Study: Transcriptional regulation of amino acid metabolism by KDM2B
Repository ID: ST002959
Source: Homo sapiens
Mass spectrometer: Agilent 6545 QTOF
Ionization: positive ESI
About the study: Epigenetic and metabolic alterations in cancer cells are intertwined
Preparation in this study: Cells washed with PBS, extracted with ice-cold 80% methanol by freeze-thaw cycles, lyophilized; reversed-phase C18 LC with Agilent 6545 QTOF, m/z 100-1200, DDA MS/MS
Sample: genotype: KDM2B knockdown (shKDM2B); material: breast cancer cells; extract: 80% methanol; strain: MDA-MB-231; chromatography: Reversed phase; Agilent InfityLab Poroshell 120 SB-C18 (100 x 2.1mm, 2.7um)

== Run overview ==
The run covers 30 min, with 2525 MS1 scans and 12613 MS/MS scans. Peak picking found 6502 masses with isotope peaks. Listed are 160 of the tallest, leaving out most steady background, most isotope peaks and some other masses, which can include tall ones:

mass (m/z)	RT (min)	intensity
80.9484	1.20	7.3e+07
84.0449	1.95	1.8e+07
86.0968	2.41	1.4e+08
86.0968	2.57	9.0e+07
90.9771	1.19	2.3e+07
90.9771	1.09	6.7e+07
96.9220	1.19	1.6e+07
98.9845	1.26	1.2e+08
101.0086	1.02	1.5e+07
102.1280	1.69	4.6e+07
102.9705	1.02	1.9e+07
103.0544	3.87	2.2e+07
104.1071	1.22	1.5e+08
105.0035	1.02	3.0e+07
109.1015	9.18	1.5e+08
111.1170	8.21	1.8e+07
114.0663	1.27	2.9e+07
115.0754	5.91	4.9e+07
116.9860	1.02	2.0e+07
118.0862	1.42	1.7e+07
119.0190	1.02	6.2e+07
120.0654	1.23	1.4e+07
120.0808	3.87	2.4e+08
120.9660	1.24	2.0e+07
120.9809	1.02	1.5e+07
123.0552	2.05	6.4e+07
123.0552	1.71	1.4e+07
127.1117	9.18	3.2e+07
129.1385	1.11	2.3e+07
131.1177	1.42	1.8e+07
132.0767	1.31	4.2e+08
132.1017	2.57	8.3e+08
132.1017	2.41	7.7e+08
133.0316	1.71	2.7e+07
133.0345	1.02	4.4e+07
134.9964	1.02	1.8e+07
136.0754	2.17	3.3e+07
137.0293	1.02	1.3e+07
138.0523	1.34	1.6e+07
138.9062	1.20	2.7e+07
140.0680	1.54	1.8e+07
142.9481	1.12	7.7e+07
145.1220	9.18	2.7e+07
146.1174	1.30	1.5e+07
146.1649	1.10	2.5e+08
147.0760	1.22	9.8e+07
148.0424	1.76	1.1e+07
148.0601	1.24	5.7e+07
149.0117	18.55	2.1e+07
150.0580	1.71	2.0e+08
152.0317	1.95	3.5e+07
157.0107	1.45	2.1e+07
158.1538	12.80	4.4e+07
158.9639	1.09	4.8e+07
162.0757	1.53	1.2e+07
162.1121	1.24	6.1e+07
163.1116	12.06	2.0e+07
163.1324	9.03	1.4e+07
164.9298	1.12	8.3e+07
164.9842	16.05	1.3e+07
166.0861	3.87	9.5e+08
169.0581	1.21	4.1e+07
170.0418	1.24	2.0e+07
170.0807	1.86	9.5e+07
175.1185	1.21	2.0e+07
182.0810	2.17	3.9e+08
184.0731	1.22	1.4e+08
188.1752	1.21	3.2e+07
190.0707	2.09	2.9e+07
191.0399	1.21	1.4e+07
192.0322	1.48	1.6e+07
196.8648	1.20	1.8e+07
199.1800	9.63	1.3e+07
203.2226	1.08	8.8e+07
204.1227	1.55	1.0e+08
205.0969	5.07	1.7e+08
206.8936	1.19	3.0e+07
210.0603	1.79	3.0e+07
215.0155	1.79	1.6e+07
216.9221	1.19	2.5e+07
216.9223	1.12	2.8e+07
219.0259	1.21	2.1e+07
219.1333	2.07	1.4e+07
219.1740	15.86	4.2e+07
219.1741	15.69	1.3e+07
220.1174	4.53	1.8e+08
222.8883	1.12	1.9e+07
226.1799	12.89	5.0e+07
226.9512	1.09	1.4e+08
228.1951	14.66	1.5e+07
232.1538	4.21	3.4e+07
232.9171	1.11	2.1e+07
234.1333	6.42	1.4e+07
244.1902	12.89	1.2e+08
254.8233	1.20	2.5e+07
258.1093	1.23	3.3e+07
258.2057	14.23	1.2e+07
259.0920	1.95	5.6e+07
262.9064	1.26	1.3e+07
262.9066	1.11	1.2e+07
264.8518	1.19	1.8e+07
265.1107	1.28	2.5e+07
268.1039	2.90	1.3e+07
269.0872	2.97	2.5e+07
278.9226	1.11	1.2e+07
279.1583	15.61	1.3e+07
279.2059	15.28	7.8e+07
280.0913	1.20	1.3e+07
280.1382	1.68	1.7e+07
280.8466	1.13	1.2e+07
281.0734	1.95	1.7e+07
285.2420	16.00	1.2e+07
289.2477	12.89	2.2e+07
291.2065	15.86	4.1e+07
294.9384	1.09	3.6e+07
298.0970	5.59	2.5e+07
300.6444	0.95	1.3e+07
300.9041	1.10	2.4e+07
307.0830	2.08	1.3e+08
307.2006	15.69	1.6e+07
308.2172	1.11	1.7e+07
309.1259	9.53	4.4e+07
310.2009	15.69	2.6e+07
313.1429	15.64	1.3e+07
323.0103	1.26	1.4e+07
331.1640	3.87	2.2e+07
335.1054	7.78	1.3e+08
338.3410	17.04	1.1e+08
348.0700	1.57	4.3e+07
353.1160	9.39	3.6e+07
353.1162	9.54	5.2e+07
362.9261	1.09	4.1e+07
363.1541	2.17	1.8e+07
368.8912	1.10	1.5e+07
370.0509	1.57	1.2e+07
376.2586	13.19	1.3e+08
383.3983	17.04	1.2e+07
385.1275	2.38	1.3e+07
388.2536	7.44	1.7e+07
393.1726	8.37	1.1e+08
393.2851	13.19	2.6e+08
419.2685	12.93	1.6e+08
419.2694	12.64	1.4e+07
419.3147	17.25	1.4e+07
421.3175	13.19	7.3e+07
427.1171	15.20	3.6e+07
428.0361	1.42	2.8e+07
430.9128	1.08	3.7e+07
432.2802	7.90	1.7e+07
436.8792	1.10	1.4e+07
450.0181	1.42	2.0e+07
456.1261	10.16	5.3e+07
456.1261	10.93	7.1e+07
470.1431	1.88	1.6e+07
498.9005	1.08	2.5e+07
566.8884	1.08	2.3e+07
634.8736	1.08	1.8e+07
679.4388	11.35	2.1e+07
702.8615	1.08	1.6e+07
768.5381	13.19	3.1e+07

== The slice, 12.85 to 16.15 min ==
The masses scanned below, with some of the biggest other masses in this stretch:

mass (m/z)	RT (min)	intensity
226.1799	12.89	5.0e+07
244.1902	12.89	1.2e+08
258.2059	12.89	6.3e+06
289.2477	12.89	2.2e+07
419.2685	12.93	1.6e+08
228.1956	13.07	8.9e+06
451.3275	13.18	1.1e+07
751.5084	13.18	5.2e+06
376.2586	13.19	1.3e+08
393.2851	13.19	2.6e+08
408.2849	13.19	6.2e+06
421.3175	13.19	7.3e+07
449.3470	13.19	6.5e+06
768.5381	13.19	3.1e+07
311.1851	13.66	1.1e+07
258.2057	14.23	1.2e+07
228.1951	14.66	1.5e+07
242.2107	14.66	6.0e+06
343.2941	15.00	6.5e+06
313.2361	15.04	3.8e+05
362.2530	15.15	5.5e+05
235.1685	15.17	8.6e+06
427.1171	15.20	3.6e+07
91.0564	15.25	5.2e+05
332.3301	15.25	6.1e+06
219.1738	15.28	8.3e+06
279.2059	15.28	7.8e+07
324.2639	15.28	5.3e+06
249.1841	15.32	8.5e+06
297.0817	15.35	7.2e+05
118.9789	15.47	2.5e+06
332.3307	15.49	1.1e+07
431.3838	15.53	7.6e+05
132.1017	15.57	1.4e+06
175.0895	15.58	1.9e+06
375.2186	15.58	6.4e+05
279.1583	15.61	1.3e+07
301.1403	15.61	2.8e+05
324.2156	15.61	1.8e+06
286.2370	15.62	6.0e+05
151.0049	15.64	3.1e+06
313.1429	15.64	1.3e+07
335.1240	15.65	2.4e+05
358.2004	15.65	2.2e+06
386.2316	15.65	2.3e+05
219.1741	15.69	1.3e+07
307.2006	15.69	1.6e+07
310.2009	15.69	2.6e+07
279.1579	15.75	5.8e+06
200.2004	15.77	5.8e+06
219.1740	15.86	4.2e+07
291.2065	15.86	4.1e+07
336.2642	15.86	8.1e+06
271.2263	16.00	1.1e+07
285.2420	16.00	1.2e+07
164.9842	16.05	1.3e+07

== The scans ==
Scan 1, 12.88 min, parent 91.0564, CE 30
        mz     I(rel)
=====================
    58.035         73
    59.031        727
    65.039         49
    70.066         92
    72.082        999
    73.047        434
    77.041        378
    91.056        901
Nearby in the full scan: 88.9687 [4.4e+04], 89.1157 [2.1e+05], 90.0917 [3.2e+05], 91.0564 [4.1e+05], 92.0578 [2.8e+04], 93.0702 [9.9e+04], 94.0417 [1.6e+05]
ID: Precursor loses H2O to 73.047, CH4O to 59.031.

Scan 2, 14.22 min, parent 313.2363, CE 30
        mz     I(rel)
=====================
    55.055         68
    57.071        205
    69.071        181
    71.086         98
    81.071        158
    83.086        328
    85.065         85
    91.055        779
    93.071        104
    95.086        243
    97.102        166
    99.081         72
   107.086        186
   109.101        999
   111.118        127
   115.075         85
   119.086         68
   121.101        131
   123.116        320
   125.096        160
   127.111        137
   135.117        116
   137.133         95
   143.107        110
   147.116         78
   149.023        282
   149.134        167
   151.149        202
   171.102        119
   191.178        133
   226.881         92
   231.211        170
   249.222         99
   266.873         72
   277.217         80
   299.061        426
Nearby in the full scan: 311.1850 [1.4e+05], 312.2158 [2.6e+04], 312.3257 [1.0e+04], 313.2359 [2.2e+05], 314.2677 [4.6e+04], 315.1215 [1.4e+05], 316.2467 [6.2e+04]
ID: Ion formula C18H33O4+; adduct and structure open.
Peak formulas, by exact mass:
- m/z 57.071 C4H9+
- m/z 69.071 C5H9+
- m/z 71.086 C5H11+
- m/z 81.071 C6H9+
- m/z 83.086 C6H11+
- m/z 85.065 C5H9O+
- m/z 91.055 C7H7+
- m/z 93.071 C7H9+
- m/z 95.086 C7H11+
- m/z 97.102 C7H13+
- m/z 99.081 C6H11O+
- m/z 107.086 C8H11+
- m/z 109.101 C8H13+
- m/z 111.118 C8H15+
- m/z 115.075 C6H11O2+
- m/z 119.086 C9H11+
- m/z 121.101 C9H13+
- m/z 123.116 C9H15+
- m/z 125.096 C8H13O+
- m/z 135.117 C10H15+
- m/z 137.133 C10H17+
- m/z 143.107 C8H15O2+
- m/z 149.134 C11H17+
- m/z 151.149 C11H19+
- m/z 171.102 C9H15O3+
- m/z 231.211 C17H27+
- m/z 249.222 C17H29O+ (loss of CH2O2 + H2O)
- m/z 277.217 C18H29O2+ (loss of 2 H2O)

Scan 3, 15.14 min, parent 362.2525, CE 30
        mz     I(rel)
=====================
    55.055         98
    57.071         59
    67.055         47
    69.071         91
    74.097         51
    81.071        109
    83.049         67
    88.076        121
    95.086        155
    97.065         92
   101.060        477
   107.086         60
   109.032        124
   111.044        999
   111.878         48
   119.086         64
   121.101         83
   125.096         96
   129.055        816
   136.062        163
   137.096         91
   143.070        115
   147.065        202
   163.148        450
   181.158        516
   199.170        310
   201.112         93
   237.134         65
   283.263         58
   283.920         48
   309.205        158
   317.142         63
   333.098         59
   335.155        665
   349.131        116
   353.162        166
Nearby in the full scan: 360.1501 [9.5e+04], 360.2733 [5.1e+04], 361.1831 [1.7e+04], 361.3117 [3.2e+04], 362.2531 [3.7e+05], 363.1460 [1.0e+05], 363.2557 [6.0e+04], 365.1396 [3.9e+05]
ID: Ion C18H36NO6+, likely [M+NH4]+ of C18H32O6; structure open.
Structure candidates for C18H32O6 [M+NH4]+, most likely first:
- 0.09 O=C(O)CCCCCCCCCCCOC(=O)CCCCC(=O)O (in silico)
- 0.03 CCCCCCCCCCC(OC(=O)CCCCC(=O)O)C(=O)O (in silico)
- 0.88 something else
Peak formulas, by exact mass:
- m/z 55.055 C4H7+
- m/z 57.071 C4H9+
- m/z 67.055 C5H7+
- m/z 69.071 C5H9+
- m/z 81.071 C6H9+
- m/z 83.049 C5H7O+
- m/z 95.086 C7H11+
- m/z 97.065 C6H9O+
- m/z 101.060 C5H9O2+
- m/z 107.086 C8H11+
- m/z 111.044 C6H7O2+
- m/z 119.086 C9H11+
- m/z 121.101 C9H13+
- m/z 125.096 C8H13O+
- m/z 129.055 C6H9O3+
- m/z 137.096 C9H13O+
- m/z 143.070 C7H11O3+
- m/z 147.065 C6H11O4+
- m/z 163.148 C12H19+
- m/z 199.170 C12H23O2+
- m/z 237.134 C10H21O6+

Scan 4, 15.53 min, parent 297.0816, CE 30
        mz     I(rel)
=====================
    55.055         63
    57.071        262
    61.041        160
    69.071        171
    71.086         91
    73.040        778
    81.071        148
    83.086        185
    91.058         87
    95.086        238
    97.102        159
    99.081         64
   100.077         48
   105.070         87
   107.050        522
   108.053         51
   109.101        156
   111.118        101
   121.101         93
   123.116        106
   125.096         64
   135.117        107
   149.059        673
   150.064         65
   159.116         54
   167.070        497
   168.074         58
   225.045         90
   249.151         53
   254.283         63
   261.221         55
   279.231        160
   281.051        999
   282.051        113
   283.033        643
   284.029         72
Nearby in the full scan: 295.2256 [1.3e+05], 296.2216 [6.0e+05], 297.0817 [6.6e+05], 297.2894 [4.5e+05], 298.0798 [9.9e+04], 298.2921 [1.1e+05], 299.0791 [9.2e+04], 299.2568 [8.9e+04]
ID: Low-mass fragments fit 135.117 C10H15+, 111.118 C8H15+, 105.070 C8H9+, 97.102 C7H13+, 95.086 C7H11+, 83.086 C6H11+, 81.071 C6H9+, 73.040 C2H5N2O+, 71.086 C5H11+.

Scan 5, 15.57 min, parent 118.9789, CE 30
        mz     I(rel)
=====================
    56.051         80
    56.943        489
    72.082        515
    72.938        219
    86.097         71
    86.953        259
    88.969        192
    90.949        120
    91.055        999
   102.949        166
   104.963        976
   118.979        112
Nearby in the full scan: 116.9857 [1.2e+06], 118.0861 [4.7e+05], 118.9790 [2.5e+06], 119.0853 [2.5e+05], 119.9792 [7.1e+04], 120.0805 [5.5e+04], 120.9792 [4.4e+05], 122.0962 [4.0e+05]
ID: Reads as inorganic or metal-containing ion.

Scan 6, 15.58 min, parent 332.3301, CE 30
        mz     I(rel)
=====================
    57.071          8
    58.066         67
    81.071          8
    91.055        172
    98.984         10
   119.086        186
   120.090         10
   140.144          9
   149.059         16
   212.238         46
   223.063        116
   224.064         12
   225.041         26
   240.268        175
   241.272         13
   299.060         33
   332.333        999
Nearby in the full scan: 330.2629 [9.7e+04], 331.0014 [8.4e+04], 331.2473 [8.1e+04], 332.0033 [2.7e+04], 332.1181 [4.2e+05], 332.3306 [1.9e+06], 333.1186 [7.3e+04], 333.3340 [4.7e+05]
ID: [M]+ of C23H42N; a weak lead is dodecyl-[(4-ethylphenyl)methyl]-dimethylazanium, CCCCCCCCCCCC[N+](C)(C)Cc1ccc(CC)cc1 or something close to it. A better scan would help confirm this.
Peak formulas, by exact mass:
- m/z 57.071 C4H9+
- m/z 58.066 C3H8N+
- m/z 81.071 C6H9+
- m/z 91.055 C7H7+
- m/z 119.086 C9H11+
- m/z 140.144 C9H18N+
- m/z 212.238 C14H30N+
- m/z 332.333 C23H42N+ (precursor)

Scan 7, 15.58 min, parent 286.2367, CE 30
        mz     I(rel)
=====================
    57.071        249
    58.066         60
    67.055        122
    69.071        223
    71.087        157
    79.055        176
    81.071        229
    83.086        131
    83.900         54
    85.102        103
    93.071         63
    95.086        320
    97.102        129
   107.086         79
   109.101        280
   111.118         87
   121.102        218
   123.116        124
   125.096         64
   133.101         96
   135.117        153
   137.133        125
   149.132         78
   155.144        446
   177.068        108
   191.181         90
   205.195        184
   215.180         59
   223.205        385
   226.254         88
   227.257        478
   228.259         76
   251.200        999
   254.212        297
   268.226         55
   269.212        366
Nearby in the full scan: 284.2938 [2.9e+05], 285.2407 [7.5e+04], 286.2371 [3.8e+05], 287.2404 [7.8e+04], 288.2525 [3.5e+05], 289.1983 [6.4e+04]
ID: Ion formula C16H32NO3+; adduct and structure open.
Peak formulas, by exact mass:
- m/z 57.071 C4H9+
- m/z 67.055 C5H7+
- m/z 69.071 C5H9+
- m/z 79.055 C6H7+
- m/z 81.071 C6H9+
- m/z 83.086 C6H11+
- m/z 85.102 C6H13+
- m/z 93.071 C7H9+
- m/z 95.086 C7H11+
- m/z 97.102 C7H13+
- m/z 107.086 C8H11+
- m/z 109.101 C8H13+
- m/z 111.118 C8H15+
- m/z 121.102 C9H13+
- m/z 123.116 C9H15+
- m/z 125.096 C8H13O+
- m/z 133.101 C10H13+
- m/z 135.117 C10H15+
- m/z 137.133 C10H17+
- m/z 155.144 C10H19O+
- m/z 191.181 C14H23+
- m/z 205.195 C15H25+
- m/z 215.180 C16H23+
- m/z 223.205 C15H27O+ (loss of CH5NO2)
- m/z 254.212 C15H28NO2+ (loss of CH4O)
- m/z 269.212 C16H29O3+ (loss of NH3)

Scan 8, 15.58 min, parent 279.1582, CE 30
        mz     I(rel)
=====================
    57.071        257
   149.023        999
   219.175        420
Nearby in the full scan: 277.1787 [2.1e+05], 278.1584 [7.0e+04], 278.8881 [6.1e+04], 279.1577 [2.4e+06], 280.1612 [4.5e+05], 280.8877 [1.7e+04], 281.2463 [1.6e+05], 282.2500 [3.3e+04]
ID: [M+H]+ of C16H22O4; probably Dibutyl phthalate, CCCCOC(=O)c1ccccc1C(=O)OCCCC or a near isomer. Likely class: Benzene and substituted derivatives.
Peak formulas, by exact mass:
- m/z 57.071 C4H9+
- m/z 149.023 C8H5O3+

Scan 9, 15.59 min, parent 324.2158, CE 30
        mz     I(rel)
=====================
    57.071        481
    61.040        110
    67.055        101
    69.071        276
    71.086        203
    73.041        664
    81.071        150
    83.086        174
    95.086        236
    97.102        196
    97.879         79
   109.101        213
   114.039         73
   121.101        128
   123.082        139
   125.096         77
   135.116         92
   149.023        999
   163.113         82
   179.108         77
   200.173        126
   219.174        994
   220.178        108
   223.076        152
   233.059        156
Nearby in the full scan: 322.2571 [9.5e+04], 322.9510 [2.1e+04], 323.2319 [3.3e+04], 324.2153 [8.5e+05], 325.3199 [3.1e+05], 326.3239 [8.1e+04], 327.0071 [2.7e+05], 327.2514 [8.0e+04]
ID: Ion formula probably C18H30NO4+.
Peak formulas, by exact mass:
- m/z 57.071 C4H9+
- m/z 67.055 C5H7+
- m/z 69.071 C5H9+
- m/z 71.086 C5H11+
- m/z 81.071 C6H9+
- m/z 83.086 C6H11+
- m/z 95.086 C7H11+
- m/z 97.102 C7H13+
- m/z 109.101 C8H13+
- m/z 121.101 C9H13+
- m/z 123.082 C8H11O+
- m/z 125.096 C8H13O+
- m/z 149.023 C8H5O3+
- m/z 163.113 C11H15O+

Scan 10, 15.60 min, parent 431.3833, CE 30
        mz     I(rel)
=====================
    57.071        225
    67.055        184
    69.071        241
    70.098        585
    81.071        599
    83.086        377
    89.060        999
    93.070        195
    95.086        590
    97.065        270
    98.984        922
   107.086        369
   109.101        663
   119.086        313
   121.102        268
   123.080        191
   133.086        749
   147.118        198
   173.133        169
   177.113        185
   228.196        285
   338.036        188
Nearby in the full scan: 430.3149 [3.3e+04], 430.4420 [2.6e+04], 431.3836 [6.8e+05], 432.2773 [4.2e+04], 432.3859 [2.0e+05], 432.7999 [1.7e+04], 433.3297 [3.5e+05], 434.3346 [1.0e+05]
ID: Ion formula probably C24H51N2O4+. This spectrum alone may not be enough to confirm it.
Peak formulas, by exact mass:
- m/z 57.071 C4H9+
- m/z 67.055 C5H7+
- m/z 69.071 C5H9+
- m/z 81.071 C6H9+
- m/z 83.086 C6H11+
- m/z 93.070 C7H9+
- m/z 95.086 C7H11+
- m/z 97.065 C6H9O+
- m/z 107.086 C8H11+
- m/z 109.101 C8H13+
- m/z 119.086 C9H11+
- m/z 121.102 C9H13+
- m/z 123.080 C8H11O+
- m/z 147.118 C11H15+
- m/z 173.133 C13H17+
- m/z 228.196 C13H26NO2+

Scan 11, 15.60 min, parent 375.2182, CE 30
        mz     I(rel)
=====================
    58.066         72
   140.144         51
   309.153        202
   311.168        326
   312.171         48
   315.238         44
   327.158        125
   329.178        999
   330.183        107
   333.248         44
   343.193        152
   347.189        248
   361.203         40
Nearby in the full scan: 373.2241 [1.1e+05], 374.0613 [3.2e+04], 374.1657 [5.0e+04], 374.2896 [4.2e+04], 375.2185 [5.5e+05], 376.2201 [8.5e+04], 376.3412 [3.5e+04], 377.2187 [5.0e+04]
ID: Precursor loses C2H4 to 347.189, CH4O to 343.193, C2H6O to 329.178. Low-mass fragments fit 140.144 C9H18N+, 58.066 C3H8N+.

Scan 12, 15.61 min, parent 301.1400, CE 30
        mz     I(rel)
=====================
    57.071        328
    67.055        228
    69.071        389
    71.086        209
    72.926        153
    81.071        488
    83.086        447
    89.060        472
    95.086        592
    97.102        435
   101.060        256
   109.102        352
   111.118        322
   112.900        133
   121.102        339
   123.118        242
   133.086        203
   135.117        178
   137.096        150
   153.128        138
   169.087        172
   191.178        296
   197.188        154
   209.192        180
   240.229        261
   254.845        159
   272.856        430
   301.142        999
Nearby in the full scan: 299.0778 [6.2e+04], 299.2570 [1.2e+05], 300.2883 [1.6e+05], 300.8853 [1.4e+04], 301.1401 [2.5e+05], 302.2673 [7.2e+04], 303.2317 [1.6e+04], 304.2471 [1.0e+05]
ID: Appears at about the same time as scan 8, and together they fit one molecule, C16H22O4, as [M+H]+ there and [M+Na]+ here. So this ion is probably C16H22NaO4+.
Peak formulas, by exact mass:
- m/z 57.071 C4H9+
- m/z 67.055 C5H7+
- m/z 69.071 C5H9+
- m/z 71.086 C5H11+
- m/z 81.071 C6H9+
- m/z 83.086 C6H11+
- m/z 95.086 C7H11+
- m/z 97.102 C7H13+
- m/z 101.060 C5H9O2+
- m/z 109.102 C8H13+
- m/z 111.118 C8H15+
- m/z 121.102 C9H13+
- m/z 123.118 C9H15+
- m/z 135.117 C10H15+
- m/z 137.096 C9H13O+
- m/z 153.128 C10H17O+
- m/z 169.087 C9H13O3+
- m/z 301.142 C16H22NaO4+ (precursor)

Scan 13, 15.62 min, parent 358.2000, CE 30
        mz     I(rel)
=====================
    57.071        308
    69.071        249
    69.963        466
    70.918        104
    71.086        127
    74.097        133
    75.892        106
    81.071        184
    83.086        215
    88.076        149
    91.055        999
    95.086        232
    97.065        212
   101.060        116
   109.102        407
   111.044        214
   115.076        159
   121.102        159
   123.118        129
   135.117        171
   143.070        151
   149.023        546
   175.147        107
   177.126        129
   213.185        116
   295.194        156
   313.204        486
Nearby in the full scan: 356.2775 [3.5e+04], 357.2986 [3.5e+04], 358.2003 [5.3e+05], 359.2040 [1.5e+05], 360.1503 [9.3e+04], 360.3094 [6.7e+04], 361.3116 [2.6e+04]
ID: Ion formula probably C21H28NO4+.
Peak formulas, by exact mass:
- m/z 57.071 C4H9+
- m/z 69.071 C5H9+
- m/z 71.086 C5H11+
- m/z 74.097 C4H12N+
- m/z 81.071 C6H9+
- m/z 83.086 C6H11+
- m/z 88.076 C4H10NO+
- m/z 91.055 C7H7+
- m/z 95.086 C7H11+
- m/z 97.065 C6H9O+
- m/z 101.060 C5H9O2+
- m/z 109.102 C8H13+
- m/z 111.044 C6H7O2+
- m/z 115.076 C6H11O2+
- m/z 121.102 C9H13+
- m/z 123.118 C9H15+
- m/z 135.117 C10H15+
- m/z 143.070 C7H11O3+
- m/z 149.023 C8H5O3+
- m/z 295.194 C20H25NO+•
- m/z 313.204 C20H27NO2+•

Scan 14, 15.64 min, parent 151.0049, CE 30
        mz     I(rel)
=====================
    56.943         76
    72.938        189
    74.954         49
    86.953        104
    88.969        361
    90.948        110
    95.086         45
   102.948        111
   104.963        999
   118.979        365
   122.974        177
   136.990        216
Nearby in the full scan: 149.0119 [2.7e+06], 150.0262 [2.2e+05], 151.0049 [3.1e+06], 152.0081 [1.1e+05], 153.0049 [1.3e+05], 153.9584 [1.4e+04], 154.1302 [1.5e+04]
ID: Reads as inorganic or metal-containing ion.

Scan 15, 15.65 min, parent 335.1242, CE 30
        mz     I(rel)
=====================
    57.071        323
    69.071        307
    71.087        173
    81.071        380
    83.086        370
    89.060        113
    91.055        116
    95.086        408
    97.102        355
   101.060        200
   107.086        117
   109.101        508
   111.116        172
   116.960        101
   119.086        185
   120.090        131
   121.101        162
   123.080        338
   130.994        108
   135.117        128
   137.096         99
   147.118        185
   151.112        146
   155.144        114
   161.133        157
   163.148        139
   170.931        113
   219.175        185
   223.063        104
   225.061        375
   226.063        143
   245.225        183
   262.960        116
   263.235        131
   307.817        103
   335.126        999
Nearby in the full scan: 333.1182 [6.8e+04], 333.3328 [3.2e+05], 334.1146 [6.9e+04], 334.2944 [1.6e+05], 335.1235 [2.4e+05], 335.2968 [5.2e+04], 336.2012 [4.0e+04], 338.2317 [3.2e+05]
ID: [M+Na]+ of C19H20O4; probably Benzyl butyl phthalate, CCCCOC(=O)c1ccccc1C(=O)OCc1ccccc1 or a near isomer. Likely class: Benzene and substituted derivatives. This ion alone may not settle the call.
Peak formulas, by exact mass:
- m/z 57.071 C4H9+
- m/z 69.071 C5H9+
- m/z 81.071 C6H9+
- m/z 83.086 C6H11+
- m/z 91.055 C7H7+
- m/z 95.086 C7H11+
- m/z 97.102 C7H13+
- m/z 101.060 C5H9O2+
- m/z 107.086 C8H11+
- m/z 109.101 C8H13+
- m/z 111.116 C8H15+
- m/z 119.086 C9H11+
- m/z 121.101 C9H13+
- m/z 123.080 C8H11O+
- m/z 135.117 C10H15+
- m/z 137.096 C9H13O+
- m/z 147.118 C11H15+
- m/z 151.112 C10H15O+
- m/z 161.133 C12H17+
- m/z 335.126 C19H20NaO4+ (precursor)

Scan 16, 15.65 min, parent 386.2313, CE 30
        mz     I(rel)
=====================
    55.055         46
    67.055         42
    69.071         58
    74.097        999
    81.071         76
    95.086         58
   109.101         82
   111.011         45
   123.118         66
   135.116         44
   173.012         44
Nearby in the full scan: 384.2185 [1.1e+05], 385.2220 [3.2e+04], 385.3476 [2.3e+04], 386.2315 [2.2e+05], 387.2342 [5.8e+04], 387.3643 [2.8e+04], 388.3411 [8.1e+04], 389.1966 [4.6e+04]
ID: Ranked ion formulas (unconfirmed): C23H32NO4+ 0.78. Under C23H32NO4+: assigned ions: 123.118 C9H15+, 109.101 C8H13+, 95.086 C7H11+, 81.071 C6H9+, 74.097 C4H12N+, 69.071 C5H9+, 67.055 C5H7+, 55.055 C4H7+.

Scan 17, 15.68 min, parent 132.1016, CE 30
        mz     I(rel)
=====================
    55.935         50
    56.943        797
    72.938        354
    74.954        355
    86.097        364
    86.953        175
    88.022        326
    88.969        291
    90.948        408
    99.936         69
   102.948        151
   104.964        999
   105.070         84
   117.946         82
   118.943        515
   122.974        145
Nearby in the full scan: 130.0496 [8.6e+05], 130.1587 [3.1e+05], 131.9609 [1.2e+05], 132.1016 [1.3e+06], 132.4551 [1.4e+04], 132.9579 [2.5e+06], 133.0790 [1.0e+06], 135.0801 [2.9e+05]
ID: Ion formula C6H14NO2+; adduct and structure open. Some main peaks are unassigned, so the spectrum may be mixed.

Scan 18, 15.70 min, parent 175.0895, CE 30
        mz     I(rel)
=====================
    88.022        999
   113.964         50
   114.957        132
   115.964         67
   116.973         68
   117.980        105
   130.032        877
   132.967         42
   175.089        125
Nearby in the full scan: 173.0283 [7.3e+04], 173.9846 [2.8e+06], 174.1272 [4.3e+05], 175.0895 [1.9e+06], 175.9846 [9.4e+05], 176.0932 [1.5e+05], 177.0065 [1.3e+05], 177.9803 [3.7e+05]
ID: Ion C7H15N2OS+, likely [M+H]+ of C7H14N2OS; structure open.
Structure candidates for C7H14N2OS [M+H]+, most likely first:
- 0.37 N,N-dimethylmorpholine-4-carbothioamide, CN(C)C(=S)N1CCOCC1
- 0.63 something else
Peak formulas, by exact mass:
- m/z 88.022 C3H6NS+ (loss of C4H9NO)
- m/z 130.032 C5H8NOS+ (loss of C2H7N)
- m/z 175.089 C7H15N2OS+ (precursor)

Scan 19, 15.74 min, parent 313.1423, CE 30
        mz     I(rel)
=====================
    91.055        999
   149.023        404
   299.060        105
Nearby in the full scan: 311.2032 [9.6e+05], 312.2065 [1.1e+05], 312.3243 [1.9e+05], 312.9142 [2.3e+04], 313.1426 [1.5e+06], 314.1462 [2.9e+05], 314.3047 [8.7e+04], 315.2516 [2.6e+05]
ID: Appears at about the same time as scan 15, and together they fit one molecule, C19H20O4, as [M+Na]+ there and [M+H]+ here. [M+H]+ of C19H20O4: Benzyl butyl phthalate, CCCCOC(=O)c1ccccc1C(=O)OCc1ccccc1, or an isomer much like it.
Peak formulas, by exact mass:
- m/z 91.055 C7H7+
- m/z 149.023 C8H5O3+

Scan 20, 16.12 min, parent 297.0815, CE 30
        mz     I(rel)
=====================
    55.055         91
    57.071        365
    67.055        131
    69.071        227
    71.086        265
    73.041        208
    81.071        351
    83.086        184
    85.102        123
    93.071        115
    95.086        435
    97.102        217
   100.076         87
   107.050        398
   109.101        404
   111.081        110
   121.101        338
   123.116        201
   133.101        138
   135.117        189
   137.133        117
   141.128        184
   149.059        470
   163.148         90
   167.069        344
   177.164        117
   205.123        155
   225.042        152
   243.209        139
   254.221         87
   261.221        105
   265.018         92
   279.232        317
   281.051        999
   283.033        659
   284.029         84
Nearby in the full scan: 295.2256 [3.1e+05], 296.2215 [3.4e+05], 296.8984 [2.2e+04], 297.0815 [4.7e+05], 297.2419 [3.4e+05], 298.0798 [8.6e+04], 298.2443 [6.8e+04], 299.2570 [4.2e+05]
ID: Low-mass fragments fit 135.117 C10H15+, 111.081 C7H11O+, 107.050 C7H7O+, 100.076 C5H10NO+, 95.086 C7H11+, 93.071 C7H9+, 85.102 C6H13+, 83.086 C6H11+, 71.086 C5H11+, 69.071 C5H9+.

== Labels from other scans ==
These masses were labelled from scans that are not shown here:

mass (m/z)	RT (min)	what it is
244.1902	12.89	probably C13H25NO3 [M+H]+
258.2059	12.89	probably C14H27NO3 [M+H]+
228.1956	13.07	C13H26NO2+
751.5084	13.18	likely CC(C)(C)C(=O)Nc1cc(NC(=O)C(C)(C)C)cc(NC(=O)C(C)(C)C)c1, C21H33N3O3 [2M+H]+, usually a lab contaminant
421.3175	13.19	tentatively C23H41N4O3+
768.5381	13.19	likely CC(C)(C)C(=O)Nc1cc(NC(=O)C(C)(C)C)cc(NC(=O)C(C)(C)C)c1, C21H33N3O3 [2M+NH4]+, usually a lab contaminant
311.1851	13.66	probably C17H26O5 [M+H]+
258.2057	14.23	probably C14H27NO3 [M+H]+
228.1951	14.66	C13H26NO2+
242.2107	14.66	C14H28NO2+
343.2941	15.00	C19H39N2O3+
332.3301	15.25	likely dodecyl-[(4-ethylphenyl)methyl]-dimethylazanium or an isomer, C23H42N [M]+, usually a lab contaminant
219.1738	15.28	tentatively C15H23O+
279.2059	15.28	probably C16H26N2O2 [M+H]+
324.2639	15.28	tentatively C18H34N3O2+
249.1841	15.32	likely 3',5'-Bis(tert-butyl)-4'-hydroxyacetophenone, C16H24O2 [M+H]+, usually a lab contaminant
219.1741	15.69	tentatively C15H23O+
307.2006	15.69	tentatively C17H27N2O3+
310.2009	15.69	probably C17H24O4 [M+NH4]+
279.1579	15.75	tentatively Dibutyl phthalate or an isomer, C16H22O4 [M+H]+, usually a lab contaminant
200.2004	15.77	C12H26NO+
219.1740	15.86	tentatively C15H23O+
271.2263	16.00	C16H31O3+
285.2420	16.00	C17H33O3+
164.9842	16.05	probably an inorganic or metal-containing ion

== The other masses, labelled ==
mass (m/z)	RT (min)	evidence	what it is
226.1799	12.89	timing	probably [M+H-H2O]+ of the molecule that gives 244.1902 (C13H25NO3)
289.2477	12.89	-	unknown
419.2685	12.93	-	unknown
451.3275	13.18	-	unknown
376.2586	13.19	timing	probably [M+H]+ of the molecule that gives 768.5381 (C21H33N3O3), usually a lab contaminant
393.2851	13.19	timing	probably [M+NH4]+ of the molecule that gives 768.5381 (C21H33N3O3), usually a lab contaminant
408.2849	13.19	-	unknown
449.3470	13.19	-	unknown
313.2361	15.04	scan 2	C18H33O4+
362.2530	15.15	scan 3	probably C18H32O6 [M+NH4]+
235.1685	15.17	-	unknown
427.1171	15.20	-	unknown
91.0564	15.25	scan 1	unknown
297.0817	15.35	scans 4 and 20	unknown
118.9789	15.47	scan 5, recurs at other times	probably an inorganic or metal-containing ion (perhaps background, or a peak's tail)
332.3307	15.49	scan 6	tentatively dodecyl-[(4-ethylphenyl)methyl]-dimethylazanium or an isomer, C23H42N [M]+, usually a lab contaminant
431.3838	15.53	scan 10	tentatively C24H51N2O4+
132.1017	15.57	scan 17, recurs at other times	probably C6H14NO2+ (the spectrum may be mixed) (perhaps background, or a peak's tail)
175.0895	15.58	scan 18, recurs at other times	probably C7H14N2OS [M+H]+ (perhaps background, or a peak's tail)
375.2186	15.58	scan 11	unknown
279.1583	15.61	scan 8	likely Dibutyl phthalate or an isomer, C16H22O4 [M+H]+, usually a lab contaminant
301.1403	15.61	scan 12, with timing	probably [M+Na]+ of the molecule that gives 279.1583 (likely Dibutyl phthalate or an isomer), usually a lab contaminant
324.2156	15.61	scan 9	tentatively C18H30NO4+
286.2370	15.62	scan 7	C16H32NO3+
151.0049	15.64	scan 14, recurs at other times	probably an inorganic or metal-containing ion (perhaps background, or a peak's tail)
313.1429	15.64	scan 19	Benzyl butyl phthalate or an isomer, C19H20O4 [M+H]+, usually a lab contaminant
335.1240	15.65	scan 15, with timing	probably [M+Na]+ of the molecule that gives 313.1429 (Benzyl butyl phthalate or an isomer), usually a lab contaminant
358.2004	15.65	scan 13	tentatively C21H28NO4+
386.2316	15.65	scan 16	unknown
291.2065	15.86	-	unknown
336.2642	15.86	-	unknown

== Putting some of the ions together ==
- At 12.89 min, 2 masses probably come from one molecule, C13H25NO3: 244.1902 [M+H]+ and 226.1799 [M+H-H2O]+.
- At 13.19 min, 3 masses probably come from one molecule, likely CC(C)(C)C(=O)Nc1cc(NC(=O)C(C)(C)C)cc(NC(=O)C(C)(C)C)c1 (C21H33N3O3), usually a lab contaminant: 768.5381 [2M+NH4]+, 376.2586 [M+H]+ and 393.2851 [M+NH4]+.
- At 15.61 min, 2 masses probably come from one molecule, likely Dibutyl phthalate or an isomer (C16H22O4), usually a lab contaminant: 279.1583 [M+H]+ and 301.1403 [M+Na]+.
- At 15.64 min, 2 masses probably come from one molecule, Benzyl butyl phthalate or an isomer (C19H20O4), usually a lab contaminant: 313.1429 [M+H]+ and 335.1240 [M+Na]+.